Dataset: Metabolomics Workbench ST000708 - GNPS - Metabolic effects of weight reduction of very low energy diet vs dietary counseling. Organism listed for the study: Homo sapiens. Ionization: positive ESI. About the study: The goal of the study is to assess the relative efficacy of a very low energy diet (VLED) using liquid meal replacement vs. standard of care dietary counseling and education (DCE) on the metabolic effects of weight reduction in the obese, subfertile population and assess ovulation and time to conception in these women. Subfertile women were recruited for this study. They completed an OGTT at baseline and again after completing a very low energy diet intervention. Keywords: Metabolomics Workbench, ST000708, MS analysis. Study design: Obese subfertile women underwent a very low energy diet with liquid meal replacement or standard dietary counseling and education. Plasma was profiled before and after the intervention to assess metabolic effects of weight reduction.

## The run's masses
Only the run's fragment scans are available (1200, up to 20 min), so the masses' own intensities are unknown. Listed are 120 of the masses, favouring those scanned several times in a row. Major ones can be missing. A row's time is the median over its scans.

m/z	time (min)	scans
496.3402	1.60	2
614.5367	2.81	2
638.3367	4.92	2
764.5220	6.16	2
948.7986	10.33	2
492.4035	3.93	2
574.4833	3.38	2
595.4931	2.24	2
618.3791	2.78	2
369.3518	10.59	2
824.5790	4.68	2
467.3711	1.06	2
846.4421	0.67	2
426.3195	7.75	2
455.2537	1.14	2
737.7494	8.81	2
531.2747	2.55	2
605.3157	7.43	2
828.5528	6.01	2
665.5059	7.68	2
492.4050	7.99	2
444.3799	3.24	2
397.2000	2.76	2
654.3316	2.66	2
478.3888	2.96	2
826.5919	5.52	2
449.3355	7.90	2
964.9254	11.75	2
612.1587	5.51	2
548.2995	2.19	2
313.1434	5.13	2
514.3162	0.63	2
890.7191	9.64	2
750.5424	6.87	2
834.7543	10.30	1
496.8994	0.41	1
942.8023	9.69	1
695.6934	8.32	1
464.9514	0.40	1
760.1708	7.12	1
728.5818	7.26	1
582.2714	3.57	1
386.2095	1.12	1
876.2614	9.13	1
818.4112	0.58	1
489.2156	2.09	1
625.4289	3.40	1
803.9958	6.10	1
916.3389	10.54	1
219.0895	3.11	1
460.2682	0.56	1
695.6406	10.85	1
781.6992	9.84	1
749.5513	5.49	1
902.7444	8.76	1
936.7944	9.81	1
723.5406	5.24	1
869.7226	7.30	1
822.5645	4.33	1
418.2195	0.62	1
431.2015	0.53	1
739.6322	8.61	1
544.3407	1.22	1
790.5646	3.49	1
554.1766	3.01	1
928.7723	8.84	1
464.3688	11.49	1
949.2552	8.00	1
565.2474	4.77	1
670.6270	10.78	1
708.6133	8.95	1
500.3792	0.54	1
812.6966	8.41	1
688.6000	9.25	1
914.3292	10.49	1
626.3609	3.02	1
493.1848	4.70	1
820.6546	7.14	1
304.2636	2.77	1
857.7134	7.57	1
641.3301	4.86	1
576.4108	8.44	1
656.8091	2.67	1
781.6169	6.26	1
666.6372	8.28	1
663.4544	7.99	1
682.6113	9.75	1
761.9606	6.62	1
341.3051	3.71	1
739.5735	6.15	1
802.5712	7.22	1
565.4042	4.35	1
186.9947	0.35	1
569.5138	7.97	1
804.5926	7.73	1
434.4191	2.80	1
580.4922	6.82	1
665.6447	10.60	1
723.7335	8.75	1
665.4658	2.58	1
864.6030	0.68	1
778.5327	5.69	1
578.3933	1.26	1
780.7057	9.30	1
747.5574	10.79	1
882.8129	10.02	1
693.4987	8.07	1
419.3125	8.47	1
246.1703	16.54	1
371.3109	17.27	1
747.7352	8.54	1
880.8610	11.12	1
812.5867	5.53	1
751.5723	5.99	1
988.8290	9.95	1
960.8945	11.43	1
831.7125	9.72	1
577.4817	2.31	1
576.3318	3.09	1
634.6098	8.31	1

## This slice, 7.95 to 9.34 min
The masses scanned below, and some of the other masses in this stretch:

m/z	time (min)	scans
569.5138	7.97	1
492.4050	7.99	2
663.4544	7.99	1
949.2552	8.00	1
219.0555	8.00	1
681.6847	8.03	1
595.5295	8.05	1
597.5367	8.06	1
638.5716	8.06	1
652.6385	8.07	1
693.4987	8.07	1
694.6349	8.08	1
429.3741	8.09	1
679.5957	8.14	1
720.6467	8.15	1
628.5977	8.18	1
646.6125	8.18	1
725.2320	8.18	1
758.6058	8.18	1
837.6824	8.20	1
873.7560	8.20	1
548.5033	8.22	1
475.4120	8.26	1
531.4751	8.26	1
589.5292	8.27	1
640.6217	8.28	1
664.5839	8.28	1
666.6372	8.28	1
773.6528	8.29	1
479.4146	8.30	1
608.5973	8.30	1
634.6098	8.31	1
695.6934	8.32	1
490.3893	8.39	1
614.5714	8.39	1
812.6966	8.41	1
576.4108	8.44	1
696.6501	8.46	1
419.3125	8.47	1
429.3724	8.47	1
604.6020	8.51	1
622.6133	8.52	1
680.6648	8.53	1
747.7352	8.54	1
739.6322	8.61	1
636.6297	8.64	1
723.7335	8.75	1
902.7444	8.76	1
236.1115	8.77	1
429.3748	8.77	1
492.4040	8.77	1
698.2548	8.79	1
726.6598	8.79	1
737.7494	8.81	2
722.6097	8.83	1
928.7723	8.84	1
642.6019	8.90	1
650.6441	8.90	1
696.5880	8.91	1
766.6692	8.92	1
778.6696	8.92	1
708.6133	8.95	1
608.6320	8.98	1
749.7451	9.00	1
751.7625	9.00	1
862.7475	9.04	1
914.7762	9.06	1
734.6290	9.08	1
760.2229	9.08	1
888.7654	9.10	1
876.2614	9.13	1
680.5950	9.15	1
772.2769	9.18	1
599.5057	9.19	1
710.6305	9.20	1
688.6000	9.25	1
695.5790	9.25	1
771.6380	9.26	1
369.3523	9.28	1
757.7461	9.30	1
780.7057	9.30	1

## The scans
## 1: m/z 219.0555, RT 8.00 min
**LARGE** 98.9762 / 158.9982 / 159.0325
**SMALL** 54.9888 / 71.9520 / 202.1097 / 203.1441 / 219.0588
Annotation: Likely metal adduct ion. Estimated probability 0.60.

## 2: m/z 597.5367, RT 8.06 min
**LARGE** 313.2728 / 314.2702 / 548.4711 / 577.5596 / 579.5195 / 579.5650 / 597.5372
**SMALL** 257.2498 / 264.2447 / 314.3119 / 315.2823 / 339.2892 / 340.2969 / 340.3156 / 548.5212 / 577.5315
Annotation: Ion formula C37H71O5+; adduct and structure open. The selected precursor is its M+2 isotope peak.

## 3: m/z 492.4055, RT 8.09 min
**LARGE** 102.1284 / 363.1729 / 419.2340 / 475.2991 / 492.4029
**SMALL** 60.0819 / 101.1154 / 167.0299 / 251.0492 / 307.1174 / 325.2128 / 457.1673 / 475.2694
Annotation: By mass alone: 102.1284 C6H16N+. Candidate ion formulas, none certain: C30H54NO4+, score 0.16.

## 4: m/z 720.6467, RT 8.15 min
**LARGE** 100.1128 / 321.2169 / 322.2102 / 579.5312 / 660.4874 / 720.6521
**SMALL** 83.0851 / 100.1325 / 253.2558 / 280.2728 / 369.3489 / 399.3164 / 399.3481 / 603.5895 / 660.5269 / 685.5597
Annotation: Ion formula probably C45H86NO5+. This scan alone may not settle the call.

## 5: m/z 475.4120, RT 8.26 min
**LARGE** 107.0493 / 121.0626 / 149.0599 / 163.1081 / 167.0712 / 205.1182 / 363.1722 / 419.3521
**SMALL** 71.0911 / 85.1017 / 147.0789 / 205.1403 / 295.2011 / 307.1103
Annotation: Fragments: 419.3521 C27H47O3+, 149.0599 C9H9O2+, 107.0493 C7H7O+. Tentatively octadecyl 3-(3-tert-butyl-4-hydroxyphenyl)propanoate, CCCCCCCCCCCCCCCCCCOC(=O)CCc1ccc(O)c(C(C)(C)C)c1 or a related isomer (C31H54O3, [M+H]+). Estimated probability 0.58. Likely class: Fatty Acyls.

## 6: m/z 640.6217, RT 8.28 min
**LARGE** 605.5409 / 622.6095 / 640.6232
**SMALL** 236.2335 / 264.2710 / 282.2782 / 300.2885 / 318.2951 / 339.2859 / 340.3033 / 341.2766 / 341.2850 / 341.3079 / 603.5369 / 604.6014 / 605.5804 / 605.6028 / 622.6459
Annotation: Neutral losses: H2O to 622.6095, 2 H2O to 604.6014.

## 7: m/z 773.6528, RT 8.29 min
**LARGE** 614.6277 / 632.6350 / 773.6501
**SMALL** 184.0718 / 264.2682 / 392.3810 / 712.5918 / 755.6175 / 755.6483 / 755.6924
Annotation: Neutral losses: C2H8NO4P to 632.6350. Peaks explained: 632.6350 C42H82NO2+, 264.2682 C18H34N+. A weak lead: PE-Cer 42:1;O2, C44H89N2O6P, [M+H]+. Estimated probability 0.70.

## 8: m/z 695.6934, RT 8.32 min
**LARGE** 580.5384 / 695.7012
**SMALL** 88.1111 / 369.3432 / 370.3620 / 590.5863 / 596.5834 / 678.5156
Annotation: Likely inorganic or metal-containing ion. Estimated probability 0.80.

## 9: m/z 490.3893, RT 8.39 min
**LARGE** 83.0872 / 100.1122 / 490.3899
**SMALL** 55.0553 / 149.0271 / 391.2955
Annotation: Ion formula probably C30H52NO4+. This scan alone may not settle the call. Estimated probability 0.71.

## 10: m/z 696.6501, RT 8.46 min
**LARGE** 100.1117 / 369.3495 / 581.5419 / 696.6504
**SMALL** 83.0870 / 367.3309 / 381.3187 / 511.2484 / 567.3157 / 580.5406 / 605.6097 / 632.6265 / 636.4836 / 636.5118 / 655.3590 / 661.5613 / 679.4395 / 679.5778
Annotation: Ion formula probably C43H86NO5+.

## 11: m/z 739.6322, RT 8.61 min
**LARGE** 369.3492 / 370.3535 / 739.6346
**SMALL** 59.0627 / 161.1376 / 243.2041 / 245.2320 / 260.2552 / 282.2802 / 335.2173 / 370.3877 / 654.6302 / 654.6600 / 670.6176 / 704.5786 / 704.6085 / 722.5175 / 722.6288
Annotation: Ion formula probably C47H83N2O4+. This ion alone may not settle the call. Estimated probability 0.76.

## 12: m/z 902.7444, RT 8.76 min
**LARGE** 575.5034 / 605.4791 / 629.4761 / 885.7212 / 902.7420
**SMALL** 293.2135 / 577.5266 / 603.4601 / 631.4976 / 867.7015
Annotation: Neutral losses: NH3 to 885.7212. Assigned ions: 885.7212 C55H97O8+, 629.4761 C39H65O6+, 605.4791 C37H65O6+, 603.4601 C37H63O6+, 575.5034 C37H67O4+. Ion formula probably C55H100NO8+.

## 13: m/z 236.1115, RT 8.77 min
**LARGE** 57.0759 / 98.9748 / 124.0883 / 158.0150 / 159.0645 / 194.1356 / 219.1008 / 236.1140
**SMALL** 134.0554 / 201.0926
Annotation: [M+NH4]+ of C9H14O6; probably triacetin, CC(=O)OCC(COC(C)=O)OC(C)=O or a near isomer. Estimated probability 0.73.
Candidates for C9H14O6 [M+NH4]+, with the chance of each: triacetin, CC(=O)OCC(COC(C)=O)OC(C)=O: 0.37; other: 0.63

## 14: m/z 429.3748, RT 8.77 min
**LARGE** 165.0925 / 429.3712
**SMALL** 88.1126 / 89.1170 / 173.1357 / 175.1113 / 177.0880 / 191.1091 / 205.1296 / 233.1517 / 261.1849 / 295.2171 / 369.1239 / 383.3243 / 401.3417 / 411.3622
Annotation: Ion formula probably C29H49O2+. This scan alone may not settle the call.

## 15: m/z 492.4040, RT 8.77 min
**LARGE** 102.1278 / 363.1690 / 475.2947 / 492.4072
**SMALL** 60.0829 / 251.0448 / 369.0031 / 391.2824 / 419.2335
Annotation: By mass alone: 102.1278 C6H16N+. Candidate ion formulas, none certain: C30H54NO4+, score 0.44.

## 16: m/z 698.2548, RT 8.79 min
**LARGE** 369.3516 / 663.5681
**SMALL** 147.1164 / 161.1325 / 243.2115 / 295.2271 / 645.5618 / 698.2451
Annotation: Likely siloxane background ion. This scan alone may not settle the call. Estimated probability 0.93.

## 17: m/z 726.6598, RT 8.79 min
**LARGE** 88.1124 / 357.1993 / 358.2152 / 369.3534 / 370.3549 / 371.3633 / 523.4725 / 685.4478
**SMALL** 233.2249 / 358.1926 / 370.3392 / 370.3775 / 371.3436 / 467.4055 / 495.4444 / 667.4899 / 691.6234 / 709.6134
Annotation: Peaks explained: 691.6234 C44H83O5+, 523.4725 C33H63O4+, 369.3534 C27H45+. Ion formula probably C44H88NO6+. Estimated probability 0.78. Likely class: Glycerolipids.

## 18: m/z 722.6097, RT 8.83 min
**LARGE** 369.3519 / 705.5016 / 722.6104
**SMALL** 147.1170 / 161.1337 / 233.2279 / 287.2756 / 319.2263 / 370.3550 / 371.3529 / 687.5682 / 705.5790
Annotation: Peaks explained: 687.5682 C47H75O3+, 369.3519 C27H45+. Likely the lipid CE 20:4;O2 (C47H76O4, [M+NH4]+). Estimated probability 0.87.

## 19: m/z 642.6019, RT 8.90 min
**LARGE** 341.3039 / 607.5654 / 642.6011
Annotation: Neutral losses: H2O + NH3 to 607.5654. Assigned product ions: 607.5654 C39H75O4+, 341.3039 C21H41O3+. Ion formula probably C39H80NO5+.

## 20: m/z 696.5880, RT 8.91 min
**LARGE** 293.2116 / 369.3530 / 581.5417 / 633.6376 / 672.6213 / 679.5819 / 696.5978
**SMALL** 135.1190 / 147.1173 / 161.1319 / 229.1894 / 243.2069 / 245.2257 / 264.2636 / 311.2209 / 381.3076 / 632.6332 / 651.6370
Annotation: Ion C45H78NO4+, likely [M+NH4]+ of C45H74O4; structure open. Estimated probability 0.83. Likely class: Steroids and steroid derivatives. This scan alone may not settle the call.

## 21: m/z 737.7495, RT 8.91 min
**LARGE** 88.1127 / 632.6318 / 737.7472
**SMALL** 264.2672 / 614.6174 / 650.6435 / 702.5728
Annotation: By mass alone: 88.1127 C5H14N+. Candidate ion formulas, none certain: C47H97N2O3+, score 0.28.

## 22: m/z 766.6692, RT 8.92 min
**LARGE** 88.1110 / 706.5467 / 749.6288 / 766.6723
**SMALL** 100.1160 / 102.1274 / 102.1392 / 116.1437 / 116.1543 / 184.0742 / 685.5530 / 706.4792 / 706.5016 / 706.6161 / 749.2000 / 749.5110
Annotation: By mass alone: 116.1437 C7H18N+, 102.1274 C6H16N+.

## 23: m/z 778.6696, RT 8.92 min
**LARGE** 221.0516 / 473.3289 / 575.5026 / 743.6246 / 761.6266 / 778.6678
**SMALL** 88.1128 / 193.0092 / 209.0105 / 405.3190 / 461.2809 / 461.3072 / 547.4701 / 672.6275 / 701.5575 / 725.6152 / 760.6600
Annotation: Neutral losses: H2O to 760.6600. By mass alone: 88.1128 C5H14N+.

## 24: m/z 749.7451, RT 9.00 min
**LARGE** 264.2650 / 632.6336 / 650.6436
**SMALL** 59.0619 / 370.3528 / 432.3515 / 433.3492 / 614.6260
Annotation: Candidate ion formulas, none certain: C48H97N2O3+, score 0.08.

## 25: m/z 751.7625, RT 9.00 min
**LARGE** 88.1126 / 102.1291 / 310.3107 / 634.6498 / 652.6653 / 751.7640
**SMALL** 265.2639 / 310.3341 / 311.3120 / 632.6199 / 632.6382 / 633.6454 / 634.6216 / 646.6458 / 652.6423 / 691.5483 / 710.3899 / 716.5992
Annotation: By mass alone: 88.1126 C5H14N+. Candidate ion formulas, none certain: C48H99N2O3+, score 0.11.

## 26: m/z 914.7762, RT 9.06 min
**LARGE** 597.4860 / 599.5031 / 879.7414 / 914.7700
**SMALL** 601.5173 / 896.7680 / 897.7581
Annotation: Neutral losses: H2O + NH3 to 879.7414. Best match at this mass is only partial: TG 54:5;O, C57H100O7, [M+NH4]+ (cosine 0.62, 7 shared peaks).

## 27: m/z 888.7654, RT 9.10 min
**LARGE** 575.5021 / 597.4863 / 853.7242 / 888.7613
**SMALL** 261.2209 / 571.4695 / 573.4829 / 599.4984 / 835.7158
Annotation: Ion C55H102NO7+, likely [M+NH4]+ of C55H98O7; structure open. Estimated probability 0.99. Likely class: Glycerolipids.

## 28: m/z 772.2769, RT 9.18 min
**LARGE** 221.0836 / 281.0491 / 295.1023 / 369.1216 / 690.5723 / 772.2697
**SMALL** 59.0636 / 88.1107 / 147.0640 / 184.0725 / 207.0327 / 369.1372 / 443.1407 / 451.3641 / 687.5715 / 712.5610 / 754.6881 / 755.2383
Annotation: Likely siloxane background ion. Estimated probability 0.95.

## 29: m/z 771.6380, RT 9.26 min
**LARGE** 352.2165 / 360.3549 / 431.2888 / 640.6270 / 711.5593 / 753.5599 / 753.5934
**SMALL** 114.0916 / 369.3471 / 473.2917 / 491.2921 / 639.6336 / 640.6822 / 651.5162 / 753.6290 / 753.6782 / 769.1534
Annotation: Ion formula probably C51H83N2O3+. This ion alone may not settle the call. Estimated probability 0.66.

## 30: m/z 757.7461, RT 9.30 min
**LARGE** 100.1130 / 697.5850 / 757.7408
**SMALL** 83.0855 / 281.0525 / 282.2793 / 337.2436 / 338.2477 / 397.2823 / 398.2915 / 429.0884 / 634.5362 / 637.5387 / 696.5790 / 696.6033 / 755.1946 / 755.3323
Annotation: By mass alone: 100.1130 C6H14N+, 83.0855 C6H11+.

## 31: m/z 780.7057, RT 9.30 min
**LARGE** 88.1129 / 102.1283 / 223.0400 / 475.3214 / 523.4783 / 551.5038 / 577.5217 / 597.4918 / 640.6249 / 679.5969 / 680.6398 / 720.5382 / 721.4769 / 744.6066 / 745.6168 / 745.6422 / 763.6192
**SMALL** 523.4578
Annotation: Fragments: 640.6249 C40H82NO4+, 577.5217 C37H69O4+, 551.5038 C35H67O4+. Ion formula probably C48H94NO6+.

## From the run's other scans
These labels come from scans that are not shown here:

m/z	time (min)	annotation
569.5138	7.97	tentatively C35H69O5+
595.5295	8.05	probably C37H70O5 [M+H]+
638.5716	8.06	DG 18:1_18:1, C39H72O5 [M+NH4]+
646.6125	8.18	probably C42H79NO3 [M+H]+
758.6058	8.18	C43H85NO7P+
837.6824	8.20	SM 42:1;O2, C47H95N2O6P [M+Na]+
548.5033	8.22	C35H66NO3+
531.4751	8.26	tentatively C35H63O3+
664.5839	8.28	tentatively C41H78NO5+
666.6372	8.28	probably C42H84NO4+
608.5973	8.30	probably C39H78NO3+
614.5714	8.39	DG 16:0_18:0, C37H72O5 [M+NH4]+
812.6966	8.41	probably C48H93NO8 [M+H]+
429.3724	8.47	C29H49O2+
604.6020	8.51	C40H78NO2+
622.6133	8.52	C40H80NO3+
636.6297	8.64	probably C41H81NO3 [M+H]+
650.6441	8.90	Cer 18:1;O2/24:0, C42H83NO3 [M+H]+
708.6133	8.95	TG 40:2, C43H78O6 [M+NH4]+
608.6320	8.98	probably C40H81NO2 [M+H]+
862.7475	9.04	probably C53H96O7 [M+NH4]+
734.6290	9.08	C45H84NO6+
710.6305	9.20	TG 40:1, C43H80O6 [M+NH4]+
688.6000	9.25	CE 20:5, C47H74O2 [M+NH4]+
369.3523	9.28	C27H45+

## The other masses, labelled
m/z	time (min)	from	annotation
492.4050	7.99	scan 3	unknown
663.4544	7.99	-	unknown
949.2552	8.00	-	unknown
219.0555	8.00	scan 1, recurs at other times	probably a metal adduct ion (perhaps background, or a peak's tail)
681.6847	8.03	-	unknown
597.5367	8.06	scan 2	perhaps an isotope peak of C37H71O5+
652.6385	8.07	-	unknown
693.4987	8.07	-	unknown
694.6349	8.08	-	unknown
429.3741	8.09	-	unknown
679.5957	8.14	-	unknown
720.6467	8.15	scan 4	tentatively C45H86NO5+
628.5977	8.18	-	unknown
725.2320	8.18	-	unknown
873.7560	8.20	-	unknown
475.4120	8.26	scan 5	tentatively octadecyl 3-(3-tert-butyl-4-hydroxyphenyl)propanoate or an isomer, C31H54O3 [M+H]+, usually a lab contaminant
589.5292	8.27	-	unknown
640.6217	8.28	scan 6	unknown
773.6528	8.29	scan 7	tentatively PE-Cer 42:1;O2, C44H89N2O6P [M+H]+
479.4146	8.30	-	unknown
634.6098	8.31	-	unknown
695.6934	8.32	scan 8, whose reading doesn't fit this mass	unknown
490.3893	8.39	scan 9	tentatively C30H52NO4+
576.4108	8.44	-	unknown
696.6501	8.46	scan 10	tentatively C43H86NO5+
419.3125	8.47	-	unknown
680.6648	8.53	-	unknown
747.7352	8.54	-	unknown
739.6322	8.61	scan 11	tentatively C47H83N2O4+
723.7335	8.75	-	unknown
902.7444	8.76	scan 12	tentatively C55H100NO8+
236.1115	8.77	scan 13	likely triacetin or an isomer, C9H14O6 [M+NH4]+
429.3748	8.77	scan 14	tentatively C29H49O2+
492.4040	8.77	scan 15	unknown
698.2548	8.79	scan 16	probably a siloxane background ion
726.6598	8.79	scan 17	tentatively C44H88NO6+
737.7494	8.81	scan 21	unknown
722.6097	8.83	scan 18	likely CE 20:4;O2, C47H76O4 [M+NH4]+
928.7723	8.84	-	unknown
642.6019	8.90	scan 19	tentatively C39H80NO5+
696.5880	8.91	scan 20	probably C45H74O4 [M+NH4]+
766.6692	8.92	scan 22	unknown
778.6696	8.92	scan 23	unknown
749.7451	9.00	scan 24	unknown
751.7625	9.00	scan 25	unknown
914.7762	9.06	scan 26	unknown
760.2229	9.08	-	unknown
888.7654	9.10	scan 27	probably C55H98O7 [M+NH4]+
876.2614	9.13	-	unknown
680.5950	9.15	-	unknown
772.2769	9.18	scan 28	probably a siloxane background ion
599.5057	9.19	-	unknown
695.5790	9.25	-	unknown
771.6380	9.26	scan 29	tentatively C51H83N2O3+
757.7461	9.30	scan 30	unknown
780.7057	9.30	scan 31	tentatively C48H94NO6+